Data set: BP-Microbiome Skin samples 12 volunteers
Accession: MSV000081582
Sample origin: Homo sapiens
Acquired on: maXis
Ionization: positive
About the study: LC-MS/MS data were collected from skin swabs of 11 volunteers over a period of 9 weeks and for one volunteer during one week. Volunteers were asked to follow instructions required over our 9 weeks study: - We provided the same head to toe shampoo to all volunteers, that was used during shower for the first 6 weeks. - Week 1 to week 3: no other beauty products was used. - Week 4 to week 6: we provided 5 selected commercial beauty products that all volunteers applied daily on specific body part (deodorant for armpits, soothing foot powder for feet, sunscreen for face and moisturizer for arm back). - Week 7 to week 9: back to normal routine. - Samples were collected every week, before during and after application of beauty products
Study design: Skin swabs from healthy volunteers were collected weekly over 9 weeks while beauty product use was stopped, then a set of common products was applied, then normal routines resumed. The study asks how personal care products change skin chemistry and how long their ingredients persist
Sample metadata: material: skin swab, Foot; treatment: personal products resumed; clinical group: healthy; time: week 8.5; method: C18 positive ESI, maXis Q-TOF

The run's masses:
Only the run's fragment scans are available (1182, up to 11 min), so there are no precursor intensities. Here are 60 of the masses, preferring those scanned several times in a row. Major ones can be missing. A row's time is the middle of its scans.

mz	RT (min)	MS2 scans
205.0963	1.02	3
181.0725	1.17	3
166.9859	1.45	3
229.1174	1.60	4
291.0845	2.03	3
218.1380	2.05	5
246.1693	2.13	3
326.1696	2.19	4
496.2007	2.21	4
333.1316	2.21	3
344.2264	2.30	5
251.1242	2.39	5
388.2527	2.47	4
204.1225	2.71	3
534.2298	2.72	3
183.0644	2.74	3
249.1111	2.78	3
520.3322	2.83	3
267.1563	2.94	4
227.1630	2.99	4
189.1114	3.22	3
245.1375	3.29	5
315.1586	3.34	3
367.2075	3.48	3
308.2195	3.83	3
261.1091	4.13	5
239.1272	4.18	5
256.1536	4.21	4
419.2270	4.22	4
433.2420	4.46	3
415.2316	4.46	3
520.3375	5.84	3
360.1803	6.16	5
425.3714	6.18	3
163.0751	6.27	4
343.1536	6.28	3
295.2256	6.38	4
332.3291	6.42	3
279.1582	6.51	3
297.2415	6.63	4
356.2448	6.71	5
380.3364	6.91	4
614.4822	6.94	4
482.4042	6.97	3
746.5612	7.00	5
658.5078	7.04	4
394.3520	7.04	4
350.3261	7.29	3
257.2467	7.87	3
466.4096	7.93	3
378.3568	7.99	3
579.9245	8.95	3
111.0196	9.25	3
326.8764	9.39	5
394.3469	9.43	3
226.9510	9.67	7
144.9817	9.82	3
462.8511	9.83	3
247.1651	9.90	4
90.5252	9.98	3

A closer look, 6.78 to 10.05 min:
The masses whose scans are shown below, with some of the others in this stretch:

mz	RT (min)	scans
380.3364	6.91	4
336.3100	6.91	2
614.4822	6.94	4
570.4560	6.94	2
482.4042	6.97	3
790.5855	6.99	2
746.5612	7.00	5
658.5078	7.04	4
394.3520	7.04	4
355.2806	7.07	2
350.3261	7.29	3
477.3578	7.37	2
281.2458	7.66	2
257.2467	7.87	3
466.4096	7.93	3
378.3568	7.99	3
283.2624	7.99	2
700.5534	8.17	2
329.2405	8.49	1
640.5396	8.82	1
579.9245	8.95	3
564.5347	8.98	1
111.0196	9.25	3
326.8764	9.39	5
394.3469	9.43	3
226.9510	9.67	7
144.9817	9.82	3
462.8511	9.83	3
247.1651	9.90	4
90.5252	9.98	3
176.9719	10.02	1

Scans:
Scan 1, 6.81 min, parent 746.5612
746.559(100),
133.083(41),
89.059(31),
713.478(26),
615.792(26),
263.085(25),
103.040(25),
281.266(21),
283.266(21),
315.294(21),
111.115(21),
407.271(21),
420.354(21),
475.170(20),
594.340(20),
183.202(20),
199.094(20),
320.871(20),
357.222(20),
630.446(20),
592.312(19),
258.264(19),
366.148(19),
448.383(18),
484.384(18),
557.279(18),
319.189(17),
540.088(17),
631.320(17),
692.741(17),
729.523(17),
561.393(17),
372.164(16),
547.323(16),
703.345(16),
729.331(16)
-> Best ion formula, uncertain: C37H80NO13+. A better scan would help confirm this. Much of the strong signal is not assigned to this ion.

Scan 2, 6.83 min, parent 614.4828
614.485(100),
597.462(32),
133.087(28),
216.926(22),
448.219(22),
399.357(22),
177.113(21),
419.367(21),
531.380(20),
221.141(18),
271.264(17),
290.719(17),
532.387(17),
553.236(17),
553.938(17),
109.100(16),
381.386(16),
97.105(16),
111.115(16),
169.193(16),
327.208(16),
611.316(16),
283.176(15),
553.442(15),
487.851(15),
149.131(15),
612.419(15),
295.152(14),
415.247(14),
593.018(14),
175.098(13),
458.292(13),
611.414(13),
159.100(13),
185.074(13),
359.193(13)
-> Composition C31H68NO10+; not identified further. A better scan would help confirm this.

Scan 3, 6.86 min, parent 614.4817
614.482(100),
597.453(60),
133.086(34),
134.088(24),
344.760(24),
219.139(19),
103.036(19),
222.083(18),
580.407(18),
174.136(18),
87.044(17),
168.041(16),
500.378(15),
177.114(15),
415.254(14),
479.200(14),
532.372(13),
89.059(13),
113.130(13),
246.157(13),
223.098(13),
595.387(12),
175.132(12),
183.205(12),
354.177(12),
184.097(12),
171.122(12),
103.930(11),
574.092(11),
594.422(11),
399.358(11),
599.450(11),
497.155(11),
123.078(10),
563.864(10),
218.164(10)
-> Composition C31H68NO10+; not identified further. A better scan would help confirm this.

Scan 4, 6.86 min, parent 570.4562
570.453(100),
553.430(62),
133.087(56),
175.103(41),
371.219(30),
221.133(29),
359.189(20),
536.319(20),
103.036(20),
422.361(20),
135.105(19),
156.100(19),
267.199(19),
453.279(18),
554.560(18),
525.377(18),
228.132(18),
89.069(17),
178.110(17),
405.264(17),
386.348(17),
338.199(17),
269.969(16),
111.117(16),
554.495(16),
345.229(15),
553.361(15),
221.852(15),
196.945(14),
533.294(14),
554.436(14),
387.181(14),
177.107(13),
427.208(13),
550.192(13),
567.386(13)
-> Losses from the precursor: NH3 to 553.430. Fragments with one fitting formula: 111.117 C8H15+. Formula: undetermined. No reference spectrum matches.

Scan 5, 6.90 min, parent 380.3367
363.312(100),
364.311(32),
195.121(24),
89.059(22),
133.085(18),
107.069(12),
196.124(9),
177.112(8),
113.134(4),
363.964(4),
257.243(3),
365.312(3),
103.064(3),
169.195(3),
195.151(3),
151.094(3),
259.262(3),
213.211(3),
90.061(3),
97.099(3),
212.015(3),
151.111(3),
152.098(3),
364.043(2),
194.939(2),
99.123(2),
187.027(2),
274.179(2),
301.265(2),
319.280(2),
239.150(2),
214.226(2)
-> Likely 3,6,9,12-Tetraoxatetracosan-1-ol, CCCCCCCCCCCCOCCOCCOCCOCCO or a close isomer (C20H42O5, [M+NH4]+). Confidence 0.82. Likely class: Organooxygen compounds.
Assigned peaks:
- m/z 107.069 C4H11O3+
- m/z 195.121 C8H19O5+
- m/z 363.312 C20H43O5+ loss of NH3

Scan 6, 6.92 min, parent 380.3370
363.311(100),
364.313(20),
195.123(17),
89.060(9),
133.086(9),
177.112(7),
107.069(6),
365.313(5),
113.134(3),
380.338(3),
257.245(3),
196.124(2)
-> Likely 3,6,9,12-Tetraoxatetracosan-1-ol, CCCCCCCCCCCCOCCOCCOCCOCCO or a close isomer (C20H42O5, [M+NH4]+). Confidence 0.85. Likely class: Organooxygen compounds.
Assigned peaks:
- m/z 107.069 C4H11O3+
- m/z 195.123 C8H19O5+
- m/z 363.311 C20H43O5+ loss of NH3
- m/z 380.338 C20H46NO5+ (precursor)

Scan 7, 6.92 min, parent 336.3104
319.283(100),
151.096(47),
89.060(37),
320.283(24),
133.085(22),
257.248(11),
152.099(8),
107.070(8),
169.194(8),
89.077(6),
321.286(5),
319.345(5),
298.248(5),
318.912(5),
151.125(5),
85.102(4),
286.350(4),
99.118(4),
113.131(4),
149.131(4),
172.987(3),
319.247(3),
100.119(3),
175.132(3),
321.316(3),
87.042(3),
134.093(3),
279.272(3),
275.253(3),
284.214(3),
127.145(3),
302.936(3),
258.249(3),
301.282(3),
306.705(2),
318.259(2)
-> Likely Triethylene Glycol Monododecyl Ether, CCCCCCCCCCCCOCCOCCOCCO or a close isomer (C18H38O4, [M+NH4]+). Confidence 0.78. Likely class: Organooxygen compounds.
Assigned peaks:
- m/z 85.102 C6H13+
- m/z 107.070 C4H11O3+
- m/z 151.096 C6H15O4+
- m/z 169.194 C12H25+
- m/z 257.248 C16H33O2+
- m/z 319.283 C18H39O4+ loss of NH3

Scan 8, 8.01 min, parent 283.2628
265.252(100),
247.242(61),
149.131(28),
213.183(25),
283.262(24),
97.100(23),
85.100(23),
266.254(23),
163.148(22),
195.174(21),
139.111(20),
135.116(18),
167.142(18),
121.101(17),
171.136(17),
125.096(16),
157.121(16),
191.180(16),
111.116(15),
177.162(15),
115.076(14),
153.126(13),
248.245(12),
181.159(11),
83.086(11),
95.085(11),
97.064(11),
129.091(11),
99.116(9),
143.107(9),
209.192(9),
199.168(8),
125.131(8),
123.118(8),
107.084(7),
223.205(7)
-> Composition C18H35O2+; not identified further. Confidence 1.00.
Assigned peaks:
- m/z 83.086 C6H11+
- m/z 85.100 C6H13+
- m/z 95.085 C7H11+
- m/z 97.064 C6H9O+
- m/z 97.100 C7H13+
- m/z 99.116 C7H15+
- m/z 111.116 C8H15+
- m/z 115.076 C6H11O2+
- m/z 121.101 C9H13+
- m/z 123.118 C9H15+
- m/z 125.096 C8H13O+
- m/z 125.131 C9H17+
- m/z 129.091 C7H13O2+
- m/z 135.116 C10H15+
- m/z 139.111 C9H15O+
- m/z 143.107 C8H15O2+
- m/z 149.131 C11H17+
- m/z 153.126 C10H17O+
- m/z 157.121 C9H17O2+
- m/z 167.142 C11H19O+
- m/z 171.136 C10H19O2+
- m/z 181.159 C12H21O+
- m/z 195.174 C13H23O+ loss of C5H12O
- m/z 199.168 C12H23O2+ loss of C6H12
- m/z 213.183 C13H25O2+ loss of C5H10
- m/z 223.205 C15H27O+ loss of C3H8O
- m/z 247.242 C18H31+ loss of 2 H2O
- m/z 265.252 C18H33O+ loss of H2O
- m/z 283.262 C18H35O2+ (precursor)

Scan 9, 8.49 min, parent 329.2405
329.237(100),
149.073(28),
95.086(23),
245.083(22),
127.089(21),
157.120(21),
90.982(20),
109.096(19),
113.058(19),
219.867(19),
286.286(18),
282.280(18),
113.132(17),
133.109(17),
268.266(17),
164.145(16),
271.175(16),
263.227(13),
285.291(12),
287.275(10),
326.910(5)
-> Fragments with one fitting formula: 164.145 C11H18N+, 113.132 C8H17+, 95.086 C7H11+. Formula: undetermined. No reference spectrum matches.

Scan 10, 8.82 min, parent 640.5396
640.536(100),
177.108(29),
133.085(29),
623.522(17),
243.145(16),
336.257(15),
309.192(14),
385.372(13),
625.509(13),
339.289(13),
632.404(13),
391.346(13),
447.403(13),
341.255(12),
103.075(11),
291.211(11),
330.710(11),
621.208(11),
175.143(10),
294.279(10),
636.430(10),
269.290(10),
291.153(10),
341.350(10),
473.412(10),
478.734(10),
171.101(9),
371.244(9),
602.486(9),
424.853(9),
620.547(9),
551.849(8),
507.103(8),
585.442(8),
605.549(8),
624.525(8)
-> Best ion formula, uncertain: C34H74NO9+. A better scan would help confirm this.

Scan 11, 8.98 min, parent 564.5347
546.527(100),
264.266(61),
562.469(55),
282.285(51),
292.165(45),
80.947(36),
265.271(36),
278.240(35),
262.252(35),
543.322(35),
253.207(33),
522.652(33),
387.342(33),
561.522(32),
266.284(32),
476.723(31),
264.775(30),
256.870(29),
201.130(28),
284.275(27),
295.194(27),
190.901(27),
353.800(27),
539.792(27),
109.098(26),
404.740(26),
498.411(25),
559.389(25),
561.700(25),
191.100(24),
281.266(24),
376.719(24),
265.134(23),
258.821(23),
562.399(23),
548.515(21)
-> Best ion formula, uncertain: C36H70NO3+. Much of the strong signal is not assigned to this ion.

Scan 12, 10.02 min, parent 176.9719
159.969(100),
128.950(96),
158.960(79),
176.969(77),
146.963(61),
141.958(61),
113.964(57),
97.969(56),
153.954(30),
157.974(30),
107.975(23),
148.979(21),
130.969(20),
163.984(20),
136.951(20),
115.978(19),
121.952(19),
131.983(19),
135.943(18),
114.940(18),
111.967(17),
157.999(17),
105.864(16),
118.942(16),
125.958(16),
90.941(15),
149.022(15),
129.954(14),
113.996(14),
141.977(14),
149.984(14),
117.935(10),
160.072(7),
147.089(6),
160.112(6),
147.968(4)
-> Best ion formula, uncertain: CH7O6P2+. Confidence 0.66. Likely class: Organic phosphonic acids and derivatives.
Possible structures for CH6O6P2 [M+H]+ (probability):
- Medronic acid, O=P(O)(O)CP(=O)(O)O, p=0.50
- none of these, p=0.50
Assigned peaks:
- m/z 128.950 H3O4P2+ loss of CH4O2
- m/z 158.960 CH5O5P2+ loss of H2O
- m/z 176.969 CH7O6P2+ (precursor)

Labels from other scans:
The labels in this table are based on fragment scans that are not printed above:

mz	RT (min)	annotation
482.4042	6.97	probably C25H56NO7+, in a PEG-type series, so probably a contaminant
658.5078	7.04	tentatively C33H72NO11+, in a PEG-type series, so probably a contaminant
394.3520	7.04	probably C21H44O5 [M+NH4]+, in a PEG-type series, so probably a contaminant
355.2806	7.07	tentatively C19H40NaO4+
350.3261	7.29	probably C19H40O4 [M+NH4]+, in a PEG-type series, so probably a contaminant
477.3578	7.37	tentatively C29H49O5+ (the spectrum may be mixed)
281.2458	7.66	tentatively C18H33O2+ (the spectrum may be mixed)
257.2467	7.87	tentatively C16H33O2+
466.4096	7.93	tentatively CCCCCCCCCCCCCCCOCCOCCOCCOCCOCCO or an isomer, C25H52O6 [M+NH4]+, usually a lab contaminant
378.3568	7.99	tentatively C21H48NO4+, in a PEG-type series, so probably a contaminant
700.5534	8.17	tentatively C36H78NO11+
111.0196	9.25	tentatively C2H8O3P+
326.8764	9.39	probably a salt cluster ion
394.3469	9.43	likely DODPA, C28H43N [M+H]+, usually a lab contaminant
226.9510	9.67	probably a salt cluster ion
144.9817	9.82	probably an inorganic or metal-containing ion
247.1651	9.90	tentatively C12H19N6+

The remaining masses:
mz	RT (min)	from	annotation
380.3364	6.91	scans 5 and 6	likely 3,6,9,12-Tetraoxatetracosan-1-ol or an isomer, C20H42O5 [M+NH4]+, usually a lab contaminant
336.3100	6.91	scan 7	likely Triethylene Glycol Monododecyl Ether or an isomer, C18H38O4 [M+NH4]+, usually a lab contaminant
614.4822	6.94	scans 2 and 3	probably C31H68NO10+, in a PEG-type series, so probably a contaminant
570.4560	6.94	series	likely an ethoxylated polymer, in a series 44.026 Da apart in neutral mass
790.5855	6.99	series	likely an ethoxylated polymer, in a series 44.026 Da apart in neutral mass
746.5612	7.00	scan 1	tentatively C37H80NO13+ (the spectrum may be mixed), in a PEG-type series, so probably a contaminant
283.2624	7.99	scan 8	C18H35O2+
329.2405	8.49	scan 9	unlabelled
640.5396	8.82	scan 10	tentatively C34H74NO9+
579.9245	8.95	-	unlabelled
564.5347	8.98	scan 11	tentatively C36H70NO3+ (the spectrum may be mixed)
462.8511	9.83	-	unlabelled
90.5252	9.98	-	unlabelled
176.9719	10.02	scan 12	tentatively CH7O6P2+